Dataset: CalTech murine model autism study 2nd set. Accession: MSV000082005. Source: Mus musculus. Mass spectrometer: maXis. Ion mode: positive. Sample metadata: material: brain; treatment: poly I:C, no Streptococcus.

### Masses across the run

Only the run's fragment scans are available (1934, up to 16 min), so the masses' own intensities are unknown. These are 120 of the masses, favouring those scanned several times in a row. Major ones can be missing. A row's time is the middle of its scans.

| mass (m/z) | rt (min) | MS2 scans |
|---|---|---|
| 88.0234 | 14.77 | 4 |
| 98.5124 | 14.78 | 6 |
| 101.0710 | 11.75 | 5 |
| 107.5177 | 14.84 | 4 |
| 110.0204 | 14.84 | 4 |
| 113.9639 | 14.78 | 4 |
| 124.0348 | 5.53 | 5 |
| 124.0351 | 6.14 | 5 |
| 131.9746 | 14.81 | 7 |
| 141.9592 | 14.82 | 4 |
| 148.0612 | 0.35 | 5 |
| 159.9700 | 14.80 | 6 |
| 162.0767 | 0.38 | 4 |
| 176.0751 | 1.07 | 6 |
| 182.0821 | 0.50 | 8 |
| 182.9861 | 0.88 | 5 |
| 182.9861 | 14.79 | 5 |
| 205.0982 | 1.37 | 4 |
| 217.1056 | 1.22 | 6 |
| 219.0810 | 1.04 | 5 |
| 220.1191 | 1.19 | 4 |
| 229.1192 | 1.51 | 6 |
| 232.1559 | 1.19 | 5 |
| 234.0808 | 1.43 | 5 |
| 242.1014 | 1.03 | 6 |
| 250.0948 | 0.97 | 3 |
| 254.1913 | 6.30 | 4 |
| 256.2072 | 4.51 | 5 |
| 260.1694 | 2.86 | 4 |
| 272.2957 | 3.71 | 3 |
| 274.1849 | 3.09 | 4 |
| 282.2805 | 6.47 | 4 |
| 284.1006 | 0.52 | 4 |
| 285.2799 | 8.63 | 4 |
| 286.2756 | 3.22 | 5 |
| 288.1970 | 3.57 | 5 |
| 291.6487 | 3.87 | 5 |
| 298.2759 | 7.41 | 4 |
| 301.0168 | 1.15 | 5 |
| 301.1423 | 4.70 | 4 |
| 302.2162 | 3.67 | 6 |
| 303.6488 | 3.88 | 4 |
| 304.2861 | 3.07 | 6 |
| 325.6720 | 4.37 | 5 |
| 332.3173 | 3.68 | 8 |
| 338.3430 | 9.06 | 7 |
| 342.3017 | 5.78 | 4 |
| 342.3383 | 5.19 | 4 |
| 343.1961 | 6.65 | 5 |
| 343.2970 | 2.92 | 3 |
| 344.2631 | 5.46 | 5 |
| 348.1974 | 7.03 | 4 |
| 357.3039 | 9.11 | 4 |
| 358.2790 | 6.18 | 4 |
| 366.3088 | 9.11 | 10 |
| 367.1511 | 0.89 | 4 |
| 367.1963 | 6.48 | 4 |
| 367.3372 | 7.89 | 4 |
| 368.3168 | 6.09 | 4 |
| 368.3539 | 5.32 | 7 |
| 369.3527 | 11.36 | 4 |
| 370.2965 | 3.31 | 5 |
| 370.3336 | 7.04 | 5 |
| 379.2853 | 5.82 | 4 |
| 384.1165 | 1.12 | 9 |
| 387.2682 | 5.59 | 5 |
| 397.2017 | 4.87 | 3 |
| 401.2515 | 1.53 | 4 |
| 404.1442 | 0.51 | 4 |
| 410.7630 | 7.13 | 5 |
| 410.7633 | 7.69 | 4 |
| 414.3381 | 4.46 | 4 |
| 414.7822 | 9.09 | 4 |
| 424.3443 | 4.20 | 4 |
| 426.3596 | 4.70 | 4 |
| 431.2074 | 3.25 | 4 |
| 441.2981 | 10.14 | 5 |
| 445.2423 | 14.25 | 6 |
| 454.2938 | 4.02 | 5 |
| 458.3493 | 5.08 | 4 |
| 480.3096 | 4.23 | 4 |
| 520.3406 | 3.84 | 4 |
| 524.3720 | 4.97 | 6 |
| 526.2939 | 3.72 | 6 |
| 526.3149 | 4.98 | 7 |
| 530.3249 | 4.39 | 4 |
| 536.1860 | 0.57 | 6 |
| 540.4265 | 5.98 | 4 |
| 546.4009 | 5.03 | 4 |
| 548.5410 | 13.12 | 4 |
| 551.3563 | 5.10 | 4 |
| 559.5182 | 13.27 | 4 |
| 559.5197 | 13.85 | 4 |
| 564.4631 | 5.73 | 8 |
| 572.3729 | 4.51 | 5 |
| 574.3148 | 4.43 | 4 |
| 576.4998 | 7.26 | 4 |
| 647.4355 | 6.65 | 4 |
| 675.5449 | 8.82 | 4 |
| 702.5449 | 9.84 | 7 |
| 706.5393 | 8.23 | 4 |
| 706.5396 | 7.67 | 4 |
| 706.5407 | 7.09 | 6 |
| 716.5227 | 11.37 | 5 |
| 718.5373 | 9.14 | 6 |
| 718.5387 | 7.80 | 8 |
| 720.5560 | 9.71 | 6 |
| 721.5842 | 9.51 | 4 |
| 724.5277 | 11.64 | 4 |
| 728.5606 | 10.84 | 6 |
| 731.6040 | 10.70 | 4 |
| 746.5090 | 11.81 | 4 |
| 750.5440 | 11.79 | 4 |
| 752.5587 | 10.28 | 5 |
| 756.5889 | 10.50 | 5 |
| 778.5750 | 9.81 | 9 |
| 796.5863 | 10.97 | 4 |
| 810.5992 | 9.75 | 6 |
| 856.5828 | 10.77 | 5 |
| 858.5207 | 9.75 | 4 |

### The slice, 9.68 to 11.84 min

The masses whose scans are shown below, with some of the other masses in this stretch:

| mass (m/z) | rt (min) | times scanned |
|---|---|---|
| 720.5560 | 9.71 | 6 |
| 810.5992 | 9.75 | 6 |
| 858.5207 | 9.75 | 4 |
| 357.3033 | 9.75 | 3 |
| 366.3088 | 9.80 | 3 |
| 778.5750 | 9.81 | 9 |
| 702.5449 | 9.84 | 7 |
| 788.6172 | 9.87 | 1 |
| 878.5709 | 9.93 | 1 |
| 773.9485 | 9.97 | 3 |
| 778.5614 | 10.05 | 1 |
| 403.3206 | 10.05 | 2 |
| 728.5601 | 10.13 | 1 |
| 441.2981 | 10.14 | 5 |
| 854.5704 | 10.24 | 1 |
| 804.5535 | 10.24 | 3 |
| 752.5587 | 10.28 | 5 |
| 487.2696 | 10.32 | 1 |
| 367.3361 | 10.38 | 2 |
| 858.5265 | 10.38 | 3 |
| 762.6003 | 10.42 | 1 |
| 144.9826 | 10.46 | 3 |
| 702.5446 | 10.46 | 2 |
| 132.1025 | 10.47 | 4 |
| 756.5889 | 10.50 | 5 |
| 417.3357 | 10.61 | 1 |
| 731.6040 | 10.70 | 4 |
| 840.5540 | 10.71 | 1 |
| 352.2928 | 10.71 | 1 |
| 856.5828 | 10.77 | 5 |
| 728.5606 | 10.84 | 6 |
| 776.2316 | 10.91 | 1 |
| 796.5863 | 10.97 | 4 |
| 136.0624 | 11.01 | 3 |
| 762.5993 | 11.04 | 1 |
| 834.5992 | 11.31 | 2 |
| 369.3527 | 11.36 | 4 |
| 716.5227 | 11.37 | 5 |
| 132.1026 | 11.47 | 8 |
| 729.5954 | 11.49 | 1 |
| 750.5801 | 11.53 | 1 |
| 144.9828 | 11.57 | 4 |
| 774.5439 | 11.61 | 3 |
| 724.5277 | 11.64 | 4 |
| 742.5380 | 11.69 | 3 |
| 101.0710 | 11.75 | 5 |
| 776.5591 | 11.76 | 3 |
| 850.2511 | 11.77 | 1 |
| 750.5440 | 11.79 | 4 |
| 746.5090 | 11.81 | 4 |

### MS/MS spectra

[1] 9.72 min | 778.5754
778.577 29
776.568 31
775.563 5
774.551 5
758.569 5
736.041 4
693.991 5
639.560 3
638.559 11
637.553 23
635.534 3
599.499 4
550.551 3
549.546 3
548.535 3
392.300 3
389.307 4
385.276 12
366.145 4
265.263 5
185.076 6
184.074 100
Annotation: Composition C45H81NO7P+; not identified further.
Fragment ions: 778.577 C45H81NO7P+ precursor | 184.074 C5H15NO4P+

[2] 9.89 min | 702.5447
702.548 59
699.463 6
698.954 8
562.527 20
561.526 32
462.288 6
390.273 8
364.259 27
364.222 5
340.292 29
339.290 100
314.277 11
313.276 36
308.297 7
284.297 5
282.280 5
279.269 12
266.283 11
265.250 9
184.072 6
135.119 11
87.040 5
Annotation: Composition C39H77NO7P+; not identified further. Likely class: Glycerophospholipids.
Fragment ions: 702.548 C39H77NO7P+ precursor | 561.526 C37H69O3+ | 339.290 C21H39O3+ | 313.276 C19H37O3+ | 308.297 C20H38NO+ | 284.297 C18H38NO+ | 282.280 C18H36NO+ | 279.269 C19H35O+ | 135.119 C10H15+

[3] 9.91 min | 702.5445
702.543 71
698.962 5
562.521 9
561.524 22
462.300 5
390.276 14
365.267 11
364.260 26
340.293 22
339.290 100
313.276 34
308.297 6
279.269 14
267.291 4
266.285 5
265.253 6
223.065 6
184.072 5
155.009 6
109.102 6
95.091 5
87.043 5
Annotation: Composition C39H77NO7P+; not identified further.
Fragment ions: 702.543 C39H77NO7P+ precursor | 562.521 C36H68NO3+ | 561.524 C37H69O3+ | 462.300 C23H45NO6P+ | 390.276 C20H41NO4P+ | 364.260 C18H39NO4P+ | 339.290 C21H39O3+ | 313.276 C19H37O3+ | 308.297 C20H38NO+ | 279.269 C19H35O+ | 266.285 C18H36N+ | 265.253 C18H33O+ | 109.102 C8H13+

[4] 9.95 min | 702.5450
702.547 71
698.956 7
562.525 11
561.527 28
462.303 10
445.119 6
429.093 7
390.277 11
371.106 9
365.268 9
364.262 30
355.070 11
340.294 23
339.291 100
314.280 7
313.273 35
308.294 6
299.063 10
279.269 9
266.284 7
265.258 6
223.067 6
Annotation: Composition C39H77NO7P+; not identified further.
Fragment ions: 702.547 C39H77NO7P+ precursor | 561.527 C37H69O3+ | 462.303 C23H45NO6P+ | 390.277 C20H41NO4P+ | 339.291 C21H39O3+ | 313.273 C19H37O3+ | 308.294 C20H38NO+ | 279.269 C19H35O+ | 266.284 C18H36N+

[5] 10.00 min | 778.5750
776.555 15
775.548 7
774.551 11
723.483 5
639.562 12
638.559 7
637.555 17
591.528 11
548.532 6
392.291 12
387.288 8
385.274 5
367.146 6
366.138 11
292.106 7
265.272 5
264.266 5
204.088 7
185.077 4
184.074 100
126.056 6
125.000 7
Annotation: Tentative composition C45H81NO7P+.
Fragment ions: 392.291 C20H43NO4P+ | 367.146 C22H24O3P+ | 184.074 C5H15NO4P+ | 126.056 C6H8NO2+ | 125.000 C2H6O4P+

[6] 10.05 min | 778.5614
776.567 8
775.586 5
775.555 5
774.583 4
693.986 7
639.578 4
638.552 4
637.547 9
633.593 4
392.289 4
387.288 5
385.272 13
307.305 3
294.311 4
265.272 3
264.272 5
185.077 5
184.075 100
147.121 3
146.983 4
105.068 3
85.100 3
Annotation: Tentative composition C41H81NO10P+. Likely class: Glycerophospholipids.
Fragment ions: 637.547 C39H73O6+ | 385.272 C18H42O6P+ | 184.075 C5H15NO4P+

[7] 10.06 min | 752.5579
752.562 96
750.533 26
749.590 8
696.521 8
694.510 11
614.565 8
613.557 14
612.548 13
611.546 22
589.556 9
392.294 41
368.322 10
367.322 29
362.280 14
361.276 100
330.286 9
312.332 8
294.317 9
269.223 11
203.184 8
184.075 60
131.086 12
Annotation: Composition C43H79NO7P+; not identified further. Likely class: Glycerophospholipids.
Fragment ions: 752.562 C43H79NO7P+ precursor | 613.557 C41H73O3+ | 612.548 C37H75NO3P+ | 611.546 C41H71O3+ | 589.556 C39H73O3+ | 367.322 C23H43O3+ | 361.276 C23H37O3+ | 294.317 C20H40N+ | 184.075 C5H15NO4P+ | 131.086 C10H11+

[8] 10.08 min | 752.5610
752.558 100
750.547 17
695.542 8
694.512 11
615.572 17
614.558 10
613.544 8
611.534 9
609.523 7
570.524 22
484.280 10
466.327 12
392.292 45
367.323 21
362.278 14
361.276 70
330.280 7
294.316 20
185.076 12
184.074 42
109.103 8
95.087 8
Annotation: Composition C43H79NO7P+; not identified further. Likely class: Glycerophospholipids.
Fragment ions: 752.558 C43H79NO7P+ precursor | 695.542 C41H76O6P+ (loss of C2H3NO) | 615.572 C41H75O3+ | 392.292 C20H43NO4P+ | 367.323 C23H43O3+ | 361.276 C23H37O3+ | 330.280 C22H36NO+ | 294.316 C20H40N+ | 184.074 C5H15NO4P+

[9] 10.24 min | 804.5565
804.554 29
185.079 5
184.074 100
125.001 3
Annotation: [M+H]+ of PC 38:7, C46H78NO8P (rule-based lipid annotation).
Fragment ions: 804.554 C46H79NO8P+ precursor | 184.074 C5H15NO4P+

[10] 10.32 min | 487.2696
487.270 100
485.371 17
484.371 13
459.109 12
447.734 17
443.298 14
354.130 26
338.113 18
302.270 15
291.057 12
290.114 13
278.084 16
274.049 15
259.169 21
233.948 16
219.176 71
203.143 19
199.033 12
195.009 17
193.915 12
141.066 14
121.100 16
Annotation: Low-mass fragments fit 141.066 C6H9N2O2+. Formula: undetermined. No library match.

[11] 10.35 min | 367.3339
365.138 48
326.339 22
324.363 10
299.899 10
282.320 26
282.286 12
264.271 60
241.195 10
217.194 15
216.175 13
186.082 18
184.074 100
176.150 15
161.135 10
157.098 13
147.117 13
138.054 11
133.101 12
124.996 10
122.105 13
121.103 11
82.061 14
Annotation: Low-mass fragments fit 121.103 C9H13+. Formula: undetermined. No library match.

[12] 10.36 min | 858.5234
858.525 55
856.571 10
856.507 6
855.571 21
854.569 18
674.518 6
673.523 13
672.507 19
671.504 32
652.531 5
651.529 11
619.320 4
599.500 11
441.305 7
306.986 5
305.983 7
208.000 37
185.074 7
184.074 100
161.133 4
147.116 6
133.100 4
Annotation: Composition C46H78NNaO10P+; not identified further. Likely class: Glycerophospholipids. This scan alone may not settle the call.
Fragment ions: 858.525 C46H78NNaO10P+ precursor | 208.000 C3H8NNaO6P+ | 161.133 C12H17+

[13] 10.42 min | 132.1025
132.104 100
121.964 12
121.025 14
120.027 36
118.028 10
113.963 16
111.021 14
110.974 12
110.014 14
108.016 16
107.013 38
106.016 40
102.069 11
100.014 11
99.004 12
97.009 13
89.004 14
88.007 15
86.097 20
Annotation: Mass differences fit CH2O2 to 86.097. Low-mass fragments fit 86.097 C5H12N+. Commonly read as 86.097 (leucine or isoleucine immonium), though other structures fit. Formula: undetermined. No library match.

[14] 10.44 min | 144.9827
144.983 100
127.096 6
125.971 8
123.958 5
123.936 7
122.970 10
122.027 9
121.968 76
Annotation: Reads as inorganic or metal-containing ion.

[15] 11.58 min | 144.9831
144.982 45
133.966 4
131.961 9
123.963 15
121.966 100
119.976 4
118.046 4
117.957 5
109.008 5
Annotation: Reads as inorganic or metal-containing ion.

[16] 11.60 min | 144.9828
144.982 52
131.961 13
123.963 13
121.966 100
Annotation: Reads as inorganic or metal-containing ion.

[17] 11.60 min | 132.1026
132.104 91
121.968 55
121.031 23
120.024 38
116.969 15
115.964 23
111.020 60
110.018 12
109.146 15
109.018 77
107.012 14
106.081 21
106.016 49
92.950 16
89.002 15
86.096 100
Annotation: Composition C6H14NO2+; not identified further. Some main peaks are unassigned, so the spectrum may be mixed.

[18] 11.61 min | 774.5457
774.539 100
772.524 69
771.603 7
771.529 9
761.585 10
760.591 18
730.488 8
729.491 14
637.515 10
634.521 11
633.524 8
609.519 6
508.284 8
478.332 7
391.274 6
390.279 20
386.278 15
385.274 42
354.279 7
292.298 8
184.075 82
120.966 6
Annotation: Mass differences fit C2H7N to 729.491, C2H8NO4P to 633.524. Formula: undetermined. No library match.

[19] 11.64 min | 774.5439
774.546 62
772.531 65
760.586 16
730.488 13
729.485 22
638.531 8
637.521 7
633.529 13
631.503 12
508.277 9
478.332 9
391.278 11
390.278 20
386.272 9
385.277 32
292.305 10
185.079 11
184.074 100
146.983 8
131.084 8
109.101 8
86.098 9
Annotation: Tentative composition C45H77NO7P+. Likely class: Glycerophospholipids.
Fragment ions: 774.546 C45H77NO7P+ precursor | 730.488 C42H69NO7P+ (loss of C3H8) | 729.485 C43H70O7P+ (loss of C2H7N) | 638.531 C38H73NO4P+ | 633.529 C43H69O3+ | 386.272 C24H36NO3+ | 385.277 C25H37O3+ | 184.074 C5H15NO4P+ | 109.101 C8H13+ | 86.098 C5H12N+

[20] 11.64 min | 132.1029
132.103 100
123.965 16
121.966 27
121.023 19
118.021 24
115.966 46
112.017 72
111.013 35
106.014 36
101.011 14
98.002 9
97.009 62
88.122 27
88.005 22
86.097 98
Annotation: Likely formula C6H13NO2 ([M+H]+, ion C6H14NO2+). Some main peaks are unassigned, so the spectrum may be mixed.

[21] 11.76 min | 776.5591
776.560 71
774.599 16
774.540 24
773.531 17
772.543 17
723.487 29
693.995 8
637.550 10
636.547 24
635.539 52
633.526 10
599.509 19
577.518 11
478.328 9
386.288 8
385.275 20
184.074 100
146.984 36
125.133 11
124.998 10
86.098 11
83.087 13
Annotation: Tentative composition C45H79NO7P+. Likely class: Glycerophospholipids.
Fragment ions: 776.560 C45H79NO7P+ precursor | 599.509 C39H67O4+ | 577.518 C37H69O4+ | 478.328 C24H49NO6P+ | 386.288 C28H36N+ | 184.074 C5H15NO4P+ | 146.984 C4H4O4P+ | 125.133 C9H17+ | 86.098 C5H12N+

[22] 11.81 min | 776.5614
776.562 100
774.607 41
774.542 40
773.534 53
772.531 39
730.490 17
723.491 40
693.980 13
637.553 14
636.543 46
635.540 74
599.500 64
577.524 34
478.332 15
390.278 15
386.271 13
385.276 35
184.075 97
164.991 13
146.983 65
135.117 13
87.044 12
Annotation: Tentative composition C45H79NO7P+.

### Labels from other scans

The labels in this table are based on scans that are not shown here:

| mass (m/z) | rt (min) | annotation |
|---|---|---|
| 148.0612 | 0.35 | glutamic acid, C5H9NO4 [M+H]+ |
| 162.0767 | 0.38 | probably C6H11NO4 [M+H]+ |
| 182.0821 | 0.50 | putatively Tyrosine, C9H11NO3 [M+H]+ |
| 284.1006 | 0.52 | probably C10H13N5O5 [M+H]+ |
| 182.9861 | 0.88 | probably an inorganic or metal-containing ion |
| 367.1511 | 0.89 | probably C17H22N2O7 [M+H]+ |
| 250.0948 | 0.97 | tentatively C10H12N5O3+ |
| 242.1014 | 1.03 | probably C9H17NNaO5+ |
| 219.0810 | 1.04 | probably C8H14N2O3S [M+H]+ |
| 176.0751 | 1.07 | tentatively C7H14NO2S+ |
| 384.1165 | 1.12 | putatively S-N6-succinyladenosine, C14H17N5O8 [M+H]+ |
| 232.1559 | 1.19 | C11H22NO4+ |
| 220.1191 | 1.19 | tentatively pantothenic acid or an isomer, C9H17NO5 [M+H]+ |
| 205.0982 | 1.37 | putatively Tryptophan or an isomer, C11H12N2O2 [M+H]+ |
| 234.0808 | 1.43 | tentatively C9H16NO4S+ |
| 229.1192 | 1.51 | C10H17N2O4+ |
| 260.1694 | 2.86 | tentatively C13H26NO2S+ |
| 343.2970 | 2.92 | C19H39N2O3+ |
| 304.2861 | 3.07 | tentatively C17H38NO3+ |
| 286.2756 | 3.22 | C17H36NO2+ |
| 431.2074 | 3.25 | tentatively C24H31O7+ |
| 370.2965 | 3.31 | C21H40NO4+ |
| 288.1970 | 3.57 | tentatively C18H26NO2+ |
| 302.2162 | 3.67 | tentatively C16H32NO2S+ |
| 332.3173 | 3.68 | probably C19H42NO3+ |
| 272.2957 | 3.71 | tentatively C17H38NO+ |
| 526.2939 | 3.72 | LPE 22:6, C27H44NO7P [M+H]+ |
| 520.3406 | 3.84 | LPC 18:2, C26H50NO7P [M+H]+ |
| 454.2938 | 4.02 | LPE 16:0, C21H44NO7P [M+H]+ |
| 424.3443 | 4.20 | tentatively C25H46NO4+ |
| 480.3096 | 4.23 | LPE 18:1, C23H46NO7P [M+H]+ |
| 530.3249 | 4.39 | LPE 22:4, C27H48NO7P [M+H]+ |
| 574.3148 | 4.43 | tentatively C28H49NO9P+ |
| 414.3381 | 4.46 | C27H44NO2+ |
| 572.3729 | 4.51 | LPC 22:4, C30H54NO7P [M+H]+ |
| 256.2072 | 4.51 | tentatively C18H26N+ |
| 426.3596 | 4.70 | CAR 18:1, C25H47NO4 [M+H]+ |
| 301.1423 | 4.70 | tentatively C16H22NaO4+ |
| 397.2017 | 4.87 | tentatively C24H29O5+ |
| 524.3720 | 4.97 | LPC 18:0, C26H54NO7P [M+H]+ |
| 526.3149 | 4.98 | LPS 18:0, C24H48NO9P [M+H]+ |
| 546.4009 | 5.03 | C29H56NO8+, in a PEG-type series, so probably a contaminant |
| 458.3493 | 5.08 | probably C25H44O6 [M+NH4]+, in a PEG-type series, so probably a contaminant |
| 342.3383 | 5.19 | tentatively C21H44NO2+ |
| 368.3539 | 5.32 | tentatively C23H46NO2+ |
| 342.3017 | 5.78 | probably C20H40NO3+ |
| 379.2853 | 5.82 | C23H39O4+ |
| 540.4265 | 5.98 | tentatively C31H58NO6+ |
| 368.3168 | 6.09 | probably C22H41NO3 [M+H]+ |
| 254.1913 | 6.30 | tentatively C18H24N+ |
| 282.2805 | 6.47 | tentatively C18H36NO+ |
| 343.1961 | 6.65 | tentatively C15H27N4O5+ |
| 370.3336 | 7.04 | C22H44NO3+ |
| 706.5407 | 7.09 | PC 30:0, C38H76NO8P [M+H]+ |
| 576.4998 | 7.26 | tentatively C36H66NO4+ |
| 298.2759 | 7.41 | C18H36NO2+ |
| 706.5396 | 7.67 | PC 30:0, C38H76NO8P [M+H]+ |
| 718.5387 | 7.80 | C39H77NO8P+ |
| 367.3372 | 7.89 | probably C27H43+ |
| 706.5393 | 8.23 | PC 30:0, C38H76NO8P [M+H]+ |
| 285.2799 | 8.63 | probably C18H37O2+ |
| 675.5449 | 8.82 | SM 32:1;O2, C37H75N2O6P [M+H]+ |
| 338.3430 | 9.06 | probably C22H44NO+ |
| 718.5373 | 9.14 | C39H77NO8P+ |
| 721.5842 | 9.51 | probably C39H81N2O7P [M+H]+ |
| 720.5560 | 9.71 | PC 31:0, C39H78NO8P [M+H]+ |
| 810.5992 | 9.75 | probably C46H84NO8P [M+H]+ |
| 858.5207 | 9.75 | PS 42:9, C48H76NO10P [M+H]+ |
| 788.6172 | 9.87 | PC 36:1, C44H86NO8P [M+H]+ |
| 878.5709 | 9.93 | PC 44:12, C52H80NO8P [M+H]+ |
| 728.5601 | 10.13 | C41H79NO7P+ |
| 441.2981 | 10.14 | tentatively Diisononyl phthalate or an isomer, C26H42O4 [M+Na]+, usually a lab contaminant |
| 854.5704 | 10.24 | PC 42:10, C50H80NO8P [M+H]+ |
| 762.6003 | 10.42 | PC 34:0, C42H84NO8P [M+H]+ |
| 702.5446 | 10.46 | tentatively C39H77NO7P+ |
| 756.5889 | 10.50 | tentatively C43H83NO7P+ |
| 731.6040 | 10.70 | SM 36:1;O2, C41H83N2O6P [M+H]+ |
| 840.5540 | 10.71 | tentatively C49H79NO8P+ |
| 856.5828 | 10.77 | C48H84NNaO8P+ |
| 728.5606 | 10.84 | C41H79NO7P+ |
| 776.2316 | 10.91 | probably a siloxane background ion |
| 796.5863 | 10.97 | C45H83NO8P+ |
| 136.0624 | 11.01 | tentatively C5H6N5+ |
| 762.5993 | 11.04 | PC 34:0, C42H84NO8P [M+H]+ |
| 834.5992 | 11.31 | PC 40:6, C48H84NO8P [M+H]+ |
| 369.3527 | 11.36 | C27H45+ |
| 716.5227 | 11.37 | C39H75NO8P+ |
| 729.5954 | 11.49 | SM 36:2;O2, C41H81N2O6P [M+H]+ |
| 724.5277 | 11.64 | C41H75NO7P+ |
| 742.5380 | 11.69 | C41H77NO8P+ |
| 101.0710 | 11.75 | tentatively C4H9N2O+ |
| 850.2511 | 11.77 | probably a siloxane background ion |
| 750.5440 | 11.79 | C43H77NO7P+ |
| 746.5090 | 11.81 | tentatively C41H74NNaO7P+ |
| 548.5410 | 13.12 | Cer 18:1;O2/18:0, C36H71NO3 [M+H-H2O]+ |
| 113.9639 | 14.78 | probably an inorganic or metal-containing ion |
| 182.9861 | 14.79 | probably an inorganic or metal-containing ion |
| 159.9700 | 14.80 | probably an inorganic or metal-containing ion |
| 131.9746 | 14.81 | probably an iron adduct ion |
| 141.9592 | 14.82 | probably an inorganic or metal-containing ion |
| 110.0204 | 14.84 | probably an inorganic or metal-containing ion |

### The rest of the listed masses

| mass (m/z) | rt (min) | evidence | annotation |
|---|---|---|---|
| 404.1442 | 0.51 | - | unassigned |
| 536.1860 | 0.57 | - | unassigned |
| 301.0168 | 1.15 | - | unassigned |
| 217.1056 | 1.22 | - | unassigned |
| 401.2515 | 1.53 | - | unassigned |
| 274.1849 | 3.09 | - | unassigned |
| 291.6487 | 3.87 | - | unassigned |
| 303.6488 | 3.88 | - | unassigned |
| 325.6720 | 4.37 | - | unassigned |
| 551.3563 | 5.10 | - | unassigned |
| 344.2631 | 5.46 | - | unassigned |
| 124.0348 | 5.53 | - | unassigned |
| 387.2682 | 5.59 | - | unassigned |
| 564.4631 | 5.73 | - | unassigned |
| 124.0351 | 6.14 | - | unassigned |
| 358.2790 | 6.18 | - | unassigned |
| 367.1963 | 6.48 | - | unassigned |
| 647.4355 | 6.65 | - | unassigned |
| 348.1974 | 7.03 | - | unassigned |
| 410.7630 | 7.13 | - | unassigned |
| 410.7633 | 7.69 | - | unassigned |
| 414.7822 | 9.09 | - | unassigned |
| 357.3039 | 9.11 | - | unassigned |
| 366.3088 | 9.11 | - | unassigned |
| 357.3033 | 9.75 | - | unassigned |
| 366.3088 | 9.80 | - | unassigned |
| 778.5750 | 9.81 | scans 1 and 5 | C45H81NO7P+ |
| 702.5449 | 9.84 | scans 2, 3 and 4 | C39H77NO7P+ |
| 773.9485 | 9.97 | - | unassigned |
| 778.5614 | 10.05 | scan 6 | tentatively C41H81NO10P+ |
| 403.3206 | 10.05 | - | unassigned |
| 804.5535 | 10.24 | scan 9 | PC 38:7, C46H78NO8P [M+H]+ |
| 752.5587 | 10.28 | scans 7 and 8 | C43H79NO7P+ |
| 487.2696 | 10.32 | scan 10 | unassigned |
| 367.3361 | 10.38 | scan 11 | unassigned |
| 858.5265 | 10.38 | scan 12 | probably C46H78NNaO10P+ |
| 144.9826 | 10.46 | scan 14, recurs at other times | probably an inorganic or metal-containing ion (perhaps background, or a peak's tail) |
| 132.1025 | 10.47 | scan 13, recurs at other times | unassigned (perhaps background, or a peak's tail) |
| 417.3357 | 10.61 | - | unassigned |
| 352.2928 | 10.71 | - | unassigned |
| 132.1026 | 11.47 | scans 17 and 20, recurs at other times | probably C6H13NO2 [M+H]+ (the spectrum may be mixed) (perhaps background, or a peak's tail) |
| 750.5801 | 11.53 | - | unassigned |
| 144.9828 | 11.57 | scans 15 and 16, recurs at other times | probably an inorganic or metal-containing ion (perhaps background, or a peak's tail) |
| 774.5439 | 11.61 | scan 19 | tentatively C45H77NO7P+ |
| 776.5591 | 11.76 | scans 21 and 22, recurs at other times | tentatively C45H79NO7P+ (perhaps background, or a peak's tail) |
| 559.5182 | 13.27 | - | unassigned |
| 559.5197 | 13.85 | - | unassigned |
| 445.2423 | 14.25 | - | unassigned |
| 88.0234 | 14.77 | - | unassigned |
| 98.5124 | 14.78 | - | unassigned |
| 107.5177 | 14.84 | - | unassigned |